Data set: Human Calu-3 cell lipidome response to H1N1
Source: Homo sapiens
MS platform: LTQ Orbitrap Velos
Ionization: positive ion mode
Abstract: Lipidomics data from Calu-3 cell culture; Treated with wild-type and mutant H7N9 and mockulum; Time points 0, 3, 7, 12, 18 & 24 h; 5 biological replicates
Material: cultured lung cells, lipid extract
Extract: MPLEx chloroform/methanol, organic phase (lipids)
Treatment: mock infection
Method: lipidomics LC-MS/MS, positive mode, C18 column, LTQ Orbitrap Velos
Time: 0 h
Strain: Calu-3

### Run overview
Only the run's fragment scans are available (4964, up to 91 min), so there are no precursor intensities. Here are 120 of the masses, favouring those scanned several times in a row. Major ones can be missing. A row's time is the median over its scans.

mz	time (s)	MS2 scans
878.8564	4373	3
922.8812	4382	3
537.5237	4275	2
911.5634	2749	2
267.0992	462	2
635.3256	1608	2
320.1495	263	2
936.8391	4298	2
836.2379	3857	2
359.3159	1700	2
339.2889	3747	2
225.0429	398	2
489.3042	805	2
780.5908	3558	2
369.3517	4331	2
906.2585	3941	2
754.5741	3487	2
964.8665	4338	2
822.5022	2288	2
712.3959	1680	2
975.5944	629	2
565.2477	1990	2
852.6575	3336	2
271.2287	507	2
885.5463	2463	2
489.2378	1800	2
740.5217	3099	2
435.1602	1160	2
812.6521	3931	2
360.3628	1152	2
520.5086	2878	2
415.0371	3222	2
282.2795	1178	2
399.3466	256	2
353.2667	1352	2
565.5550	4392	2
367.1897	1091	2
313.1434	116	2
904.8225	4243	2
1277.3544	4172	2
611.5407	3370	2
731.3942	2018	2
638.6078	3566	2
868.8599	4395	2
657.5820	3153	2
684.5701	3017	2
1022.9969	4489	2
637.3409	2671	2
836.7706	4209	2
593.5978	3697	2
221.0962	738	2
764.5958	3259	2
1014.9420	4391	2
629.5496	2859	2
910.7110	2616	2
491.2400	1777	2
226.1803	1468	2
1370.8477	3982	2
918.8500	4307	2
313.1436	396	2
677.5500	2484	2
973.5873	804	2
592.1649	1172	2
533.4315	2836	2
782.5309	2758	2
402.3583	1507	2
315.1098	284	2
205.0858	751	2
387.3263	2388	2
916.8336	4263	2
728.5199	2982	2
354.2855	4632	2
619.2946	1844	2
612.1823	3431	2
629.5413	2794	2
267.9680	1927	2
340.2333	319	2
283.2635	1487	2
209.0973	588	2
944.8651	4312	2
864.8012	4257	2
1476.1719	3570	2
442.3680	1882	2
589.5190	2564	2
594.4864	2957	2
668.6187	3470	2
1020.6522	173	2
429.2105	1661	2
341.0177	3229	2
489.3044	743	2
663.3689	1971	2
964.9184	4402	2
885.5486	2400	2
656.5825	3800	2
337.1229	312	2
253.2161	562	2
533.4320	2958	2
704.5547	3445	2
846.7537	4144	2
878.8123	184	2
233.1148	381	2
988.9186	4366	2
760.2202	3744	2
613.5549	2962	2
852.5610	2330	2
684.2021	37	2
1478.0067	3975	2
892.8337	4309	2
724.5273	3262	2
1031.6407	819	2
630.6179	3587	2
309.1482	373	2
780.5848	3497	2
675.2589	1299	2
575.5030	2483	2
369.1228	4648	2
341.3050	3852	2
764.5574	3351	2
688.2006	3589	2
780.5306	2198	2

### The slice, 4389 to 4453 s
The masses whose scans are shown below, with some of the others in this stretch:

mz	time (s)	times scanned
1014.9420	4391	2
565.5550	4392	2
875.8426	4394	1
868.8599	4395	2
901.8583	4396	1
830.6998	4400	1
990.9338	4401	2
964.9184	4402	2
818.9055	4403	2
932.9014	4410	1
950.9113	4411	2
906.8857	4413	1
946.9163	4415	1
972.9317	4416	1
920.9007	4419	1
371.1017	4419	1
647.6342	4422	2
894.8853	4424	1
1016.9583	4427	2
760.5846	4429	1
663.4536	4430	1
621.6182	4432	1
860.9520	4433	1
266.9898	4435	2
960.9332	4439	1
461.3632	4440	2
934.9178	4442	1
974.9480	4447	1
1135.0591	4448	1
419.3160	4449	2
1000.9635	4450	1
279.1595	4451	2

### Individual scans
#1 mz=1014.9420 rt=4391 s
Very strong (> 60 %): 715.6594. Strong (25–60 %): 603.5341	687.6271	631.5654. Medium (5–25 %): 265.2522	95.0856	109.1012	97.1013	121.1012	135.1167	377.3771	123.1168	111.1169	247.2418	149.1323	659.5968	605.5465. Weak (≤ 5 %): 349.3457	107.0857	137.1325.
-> triacylglycerol; TG 62:3; C65H120O6; [M+NH4]+.
Peak formulas, by exact mass:
m/z 95.0856 C7H11+
m/z 97.1013 C7H13+
m/z 107.0857 C8H11+
m/z 109.1012 C8H13+
m/z 111.1169 C8H15+
m/z 121.1012 C9H13+
m/z 123.1168 C9H15+
m/z 135.1167 C10H15+
m/z 137.1325 C10H17+
m/z 149.1323 C11H17+
m/z 247.2418 C18H31+
m/z 265.2522 C18H33O+
m/z 349.3457 C24H45O+
m/z 377.3771 C26H49O+
m/z 603.5341 C39H71O4+
m/z 631.5654 C41H75O4+
m/z 659.5968 C43H79O4+
m/z 687.6271 C45H83O4+
m/z 715.6594 C47H87O4+

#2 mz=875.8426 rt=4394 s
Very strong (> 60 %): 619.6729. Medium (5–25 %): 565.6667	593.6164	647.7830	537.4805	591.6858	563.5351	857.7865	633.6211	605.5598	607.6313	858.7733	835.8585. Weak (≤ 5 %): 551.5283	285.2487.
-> Ion formula probably C57H111O5+.

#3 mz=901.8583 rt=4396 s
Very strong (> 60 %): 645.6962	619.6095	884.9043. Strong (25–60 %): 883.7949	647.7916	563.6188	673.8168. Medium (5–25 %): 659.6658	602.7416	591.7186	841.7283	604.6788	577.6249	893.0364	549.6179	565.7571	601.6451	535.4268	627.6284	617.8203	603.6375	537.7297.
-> Ion formula C59H113O5+; adduct and structure open. This scan alone may not settle the call.

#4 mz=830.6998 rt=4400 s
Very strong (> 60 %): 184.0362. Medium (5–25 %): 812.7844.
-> Ion formula probably C48H97NO7P+.
Peak formulas, by exact mass:
m/z 184.0362 C4H11NO5P+

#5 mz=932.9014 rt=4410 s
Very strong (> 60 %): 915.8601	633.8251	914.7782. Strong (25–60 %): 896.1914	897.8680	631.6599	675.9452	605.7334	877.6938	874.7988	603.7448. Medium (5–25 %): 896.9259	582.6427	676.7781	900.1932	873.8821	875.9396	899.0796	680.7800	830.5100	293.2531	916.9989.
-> Ion formula probably C60H118NO5+.

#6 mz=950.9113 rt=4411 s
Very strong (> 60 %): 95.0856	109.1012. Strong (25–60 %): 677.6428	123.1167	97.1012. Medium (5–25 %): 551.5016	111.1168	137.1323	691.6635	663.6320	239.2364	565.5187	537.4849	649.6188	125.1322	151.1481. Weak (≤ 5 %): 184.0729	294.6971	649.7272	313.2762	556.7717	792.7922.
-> [M+NH4]+ of TG 57:0, C60H116O6 (rule-based lipid annotation).
Peak formulas, by exact mass:
m/z 95.0856 C7H11+
m/z 97.1012 C7H13+
m/z 109.1012 C8H13+
m/z 111.1168 C8H15+
m/z 123.1167 C9H15+
m/z 125.1322 C9H17+
m/z 137.1323 C10H17+
m/z 151.1481 C11H19+
m/z 239.2364 C16H31O+
m/z 551.5016 C35H67O4+
m/z 565.5187 C36H69O4+
m/z 677.6428 C44H85O4+

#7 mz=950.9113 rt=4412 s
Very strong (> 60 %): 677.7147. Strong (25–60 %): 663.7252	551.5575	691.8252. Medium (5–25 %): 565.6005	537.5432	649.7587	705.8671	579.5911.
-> Ion formula probably C60H120NO6+.
Peak formulas, by exact mass:
m/z 677.7147 C46H93O2+

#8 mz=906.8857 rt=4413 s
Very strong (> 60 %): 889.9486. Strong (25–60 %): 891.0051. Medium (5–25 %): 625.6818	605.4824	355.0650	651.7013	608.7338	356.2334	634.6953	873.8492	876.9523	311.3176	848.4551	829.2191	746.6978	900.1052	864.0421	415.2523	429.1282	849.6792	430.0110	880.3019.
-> Ion formula probably C58H116NO5+. This scan alone may not settle the call.

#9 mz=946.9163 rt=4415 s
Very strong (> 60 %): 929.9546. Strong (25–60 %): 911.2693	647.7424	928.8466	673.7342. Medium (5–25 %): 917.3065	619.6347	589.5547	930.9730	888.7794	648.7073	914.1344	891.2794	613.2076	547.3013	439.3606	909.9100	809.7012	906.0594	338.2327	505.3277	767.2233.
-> Ion formula probably C61H120NO5+.

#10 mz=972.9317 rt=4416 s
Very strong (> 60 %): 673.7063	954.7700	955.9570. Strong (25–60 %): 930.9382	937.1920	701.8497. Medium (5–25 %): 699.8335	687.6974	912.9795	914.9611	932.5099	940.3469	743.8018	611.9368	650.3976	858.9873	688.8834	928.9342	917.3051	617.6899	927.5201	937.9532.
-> Ion formula probably C63H122NO5+.

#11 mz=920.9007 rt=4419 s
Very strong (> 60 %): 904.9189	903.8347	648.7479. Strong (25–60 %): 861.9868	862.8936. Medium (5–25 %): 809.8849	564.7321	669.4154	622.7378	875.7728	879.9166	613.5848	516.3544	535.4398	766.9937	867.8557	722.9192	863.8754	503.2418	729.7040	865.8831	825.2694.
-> Ion formula probably C59H118NO5+.

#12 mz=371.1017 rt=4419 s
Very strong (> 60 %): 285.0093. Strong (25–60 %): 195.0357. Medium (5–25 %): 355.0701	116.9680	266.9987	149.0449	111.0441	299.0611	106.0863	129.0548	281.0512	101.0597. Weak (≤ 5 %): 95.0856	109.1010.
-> Likely siloxane background ion.

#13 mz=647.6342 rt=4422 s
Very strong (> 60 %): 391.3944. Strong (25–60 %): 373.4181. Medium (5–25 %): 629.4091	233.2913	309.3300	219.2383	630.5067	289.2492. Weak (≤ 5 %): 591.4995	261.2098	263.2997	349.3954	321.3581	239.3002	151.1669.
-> Ion formula probably C43H83O3+.
Peak formulas, by exact mass:
m/z 391.3944 C27H51O+

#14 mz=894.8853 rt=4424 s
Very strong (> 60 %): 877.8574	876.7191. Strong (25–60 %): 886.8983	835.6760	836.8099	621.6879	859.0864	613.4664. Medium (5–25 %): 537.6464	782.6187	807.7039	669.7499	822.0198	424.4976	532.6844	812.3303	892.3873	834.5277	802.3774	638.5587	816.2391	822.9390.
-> Ion formula probably C57H116NO5+.

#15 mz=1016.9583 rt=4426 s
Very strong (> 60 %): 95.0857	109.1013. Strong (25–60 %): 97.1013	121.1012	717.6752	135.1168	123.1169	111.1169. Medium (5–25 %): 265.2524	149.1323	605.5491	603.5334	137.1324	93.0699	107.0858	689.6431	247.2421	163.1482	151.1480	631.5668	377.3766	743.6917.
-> [M+NH4]+ of TG 62:2, C65H122O6 (rule-based lipid annotation).
Peak formulas, by exact mass:
m/z 93.0699 C7H9+
m/z 95.0857 C7H11+
m/z 97.1013 C7H13+
m/z 107.0858 C8H11+
m/z 109.1013 C8H13+
m/z 111.1169 C8H15+
m/z 121.1012 C9H13+
m/z 123.1169 C9H15+
m/z 135.1168 C10H15+
m/z 137.1324 C10H17+
m/z 149.1323 C11H17+
m/z 151.1480 C11H19+
m/z 163.1482 C12H19+
m/z 247.2421 C18H31+
m/z 265.2524 C18H33O+
m/z 377.3766 C26H49O+
m/z 603.5334 C39H71O4+
m/z 605.5491 C39H73O4+
m/z 631.5668 C41H75O4+
m/z 689.6431 C45H85O4+
m/z 717.6752 C47H89O4+
m/z 743.6917 C49H91O4+

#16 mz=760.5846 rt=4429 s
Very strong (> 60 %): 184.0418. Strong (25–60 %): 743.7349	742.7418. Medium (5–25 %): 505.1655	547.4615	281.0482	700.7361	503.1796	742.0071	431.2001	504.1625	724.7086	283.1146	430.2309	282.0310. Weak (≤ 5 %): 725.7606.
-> Ion formula probably C42H83NO8P+.

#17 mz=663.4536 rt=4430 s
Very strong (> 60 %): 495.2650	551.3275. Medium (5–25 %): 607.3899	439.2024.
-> [M+H]+ of C42H63O4P, probably Tris(2,4-di-tert-butylphenyl)phosphate, CC(C)(C)c1ccc(OP(=O)(Oc2ccc(C(C)(C)C)cc2C(C)(C)C)Oc2ccc(C(C)(C)C)cc2C(C)(C)C)c(C(C)(C)C)c1.
Peak formulas, by exact mass:
m/z 439.2024 C26H32O4P+
m/z 495.2650 C30H40O4P+
m/z 551.3275 C34H48O4P+
m/z 607.3899 C38H56O4P+ loss of C4H8
Structure candidates for C42H63O4P [M+H]+, most likely first:
Tris(2,4-di-tert-butylphenyl)phosphate, CC(C)(C)c1ccc(OP(=O)(Oc2ccc(C(C)(C)C)cc2C(C)(C)C)Oc2ccc(C(C)(C)C)cc2C(C)(C)C)c(C(C)(C)C)c1: 0.80
tris(3,5-ditert-butylphenyl) phosphate, CC(C)(C)c1cc(OP(=O)(Oc2cc(C(C)(C)C)cc(C(C)(C)C)c2)Oc2cc(C(C)(C)C)cc(C(C)(C)C)c2)cc(C(C)(C)C)c1: 0.04
something else: 0.16

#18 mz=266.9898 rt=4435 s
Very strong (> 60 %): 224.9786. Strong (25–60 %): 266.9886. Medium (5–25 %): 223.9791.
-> Likely inorganic or metal-containing ion.

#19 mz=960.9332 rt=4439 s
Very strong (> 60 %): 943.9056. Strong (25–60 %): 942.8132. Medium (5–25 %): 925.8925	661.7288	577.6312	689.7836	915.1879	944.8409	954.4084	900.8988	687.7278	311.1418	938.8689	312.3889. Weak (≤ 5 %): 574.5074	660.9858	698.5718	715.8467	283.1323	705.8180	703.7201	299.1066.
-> Ion formula probably C62H122NO5+.
Peak formulas, by exact mass:
m/z 925.8925 C62H117O4+ loss of H2O + NH3
m/z 943.9056 C62H119O5+ loss of NH3

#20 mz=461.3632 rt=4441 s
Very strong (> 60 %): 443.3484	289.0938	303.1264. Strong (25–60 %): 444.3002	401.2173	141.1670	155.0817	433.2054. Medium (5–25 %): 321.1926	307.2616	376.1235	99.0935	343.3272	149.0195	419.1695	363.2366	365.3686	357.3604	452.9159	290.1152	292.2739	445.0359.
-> Ion formula probably C29H49O4+. This scan alone may not settle the call. Some main peaks are unassigned, so the spectrum may be mixed.

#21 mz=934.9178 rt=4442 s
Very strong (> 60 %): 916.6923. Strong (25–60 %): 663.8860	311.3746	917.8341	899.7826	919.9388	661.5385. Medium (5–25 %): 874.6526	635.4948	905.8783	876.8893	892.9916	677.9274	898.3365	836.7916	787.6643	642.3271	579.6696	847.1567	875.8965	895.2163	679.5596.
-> Ion formula probably C60H120NO5+. This scan alone may not settle the call.

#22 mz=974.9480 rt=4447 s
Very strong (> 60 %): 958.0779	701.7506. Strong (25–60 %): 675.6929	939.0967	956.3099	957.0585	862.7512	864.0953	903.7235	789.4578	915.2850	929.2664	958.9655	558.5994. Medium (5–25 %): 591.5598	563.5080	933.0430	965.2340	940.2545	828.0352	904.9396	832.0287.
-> Ion formula probably C63H124NO5+. This scan alone may not settle the call.

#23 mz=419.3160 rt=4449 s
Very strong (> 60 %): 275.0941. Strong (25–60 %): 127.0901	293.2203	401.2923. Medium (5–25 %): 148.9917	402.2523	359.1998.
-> Ion formula probably C26H43O4+. This scan alone may not settle the call. Some main peaks are unassigned, so the spectrum may be mixed.

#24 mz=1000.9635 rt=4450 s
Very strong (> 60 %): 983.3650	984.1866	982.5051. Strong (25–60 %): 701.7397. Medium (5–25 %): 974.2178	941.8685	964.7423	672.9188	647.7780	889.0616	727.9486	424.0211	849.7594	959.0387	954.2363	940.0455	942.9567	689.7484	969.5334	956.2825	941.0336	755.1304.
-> Ion formula probably C65H126NO5+. This scan alone may not settle the call.

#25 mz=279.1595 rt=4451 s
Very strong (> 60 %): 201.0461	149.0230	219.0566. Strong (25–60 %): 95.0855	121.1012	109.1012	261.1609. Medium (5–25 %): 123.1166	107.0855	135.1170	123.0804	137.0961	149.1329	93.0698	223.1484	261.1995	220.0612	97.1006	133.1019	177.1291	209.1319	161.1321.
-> Ion C16H23O4+, likely [M+H]+ of C16H22O4; structure open.
Peak formulas, by exact mass:
m/z 93.0698 C7H9+
m/z 95.0855 C7H11+
m/z 97.1006 C7H13+
m/z 107.0855 C8H11+
m/z 109.1012 C8H13+
m/z 121.1012 C9H13+
m/z 123.0804 C8H11O+
m/z 123.1166 C9H15+
m/z 133.1019 C10H13+
m/z 135.1170 C10H15+
m/z 137.0961 C9H13O+
m/z 149.0230 C8H5O3+
m/z 149.1329 C11H17+
m/z 161.1321 C12H17+

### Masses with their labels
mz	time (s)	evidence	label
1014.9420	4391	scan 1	TG 62:3, C65H120O6 [M+NH4]+
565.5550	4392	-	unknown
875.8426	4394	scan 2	tentatively C57H111O5+
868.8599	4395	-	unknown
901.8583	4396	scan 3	probably C59H113O5+
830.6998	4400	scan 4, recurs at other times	tentatively C48H97NO7P+ (perhaps background, or a peak's tail)
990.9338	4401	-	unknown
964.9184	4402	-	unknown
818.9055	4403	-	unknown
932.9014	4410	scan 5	tentatively C60H118NO5+
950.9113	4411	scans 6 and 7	TG 57:0, C60H116O6 [M+NH4]+
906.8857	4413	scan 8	tentatively C58H116NO5+
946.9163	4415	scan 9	tentatively C61H120NO5+
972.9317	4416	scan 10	tentatively C63H122NO5+
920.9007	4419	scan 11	tentatively C59H118NO5+
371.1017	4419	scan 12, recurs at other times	probably a siloxane background ion (perhaps background, or a peak's tail)
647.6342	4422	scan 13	tentatively C43H83O3+
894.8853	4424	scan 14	tentatively C57H116NO5+
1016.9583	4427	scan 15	TG 62:2, C65H122O6 [M+NH4]+
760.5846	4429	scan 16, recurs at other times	tentatively C42H83NO8P+ (perhaps background, or a peak's tail)
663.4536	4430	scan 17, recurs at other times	likely Tris(2,4-di-tert-butylphenyl)phosphate, C42H63O4P [M+H]+, usually a lab contaminant (perhaps background, or a peak's tail)
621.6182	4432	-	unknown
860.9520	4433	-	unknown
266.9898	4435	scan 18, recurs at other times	probably an inorganic or metal-containing ion (perhaps background, or a peak's tail)
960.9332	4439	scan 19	tentatively C62H122NO5+
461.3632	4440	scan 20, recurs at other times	tentatively C29H49O4+ (the spectrum may be mixed) (perhaps background, or a peak's tail)
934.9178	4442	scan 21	tentatively C60H120NO5+
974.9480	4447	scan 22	tentatively C63H124NO5+
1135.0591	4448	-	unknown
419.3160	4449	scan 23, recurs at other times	tentatively C26H43O4+ (the spectrum may be mixed) (perhaps background, or a peak's tail)
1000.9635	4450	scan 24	tentatively C65H126NO5+
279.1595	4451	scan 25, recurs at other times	probably C16H22O4 [M+H]+ (perhaps background, or a peak's tail)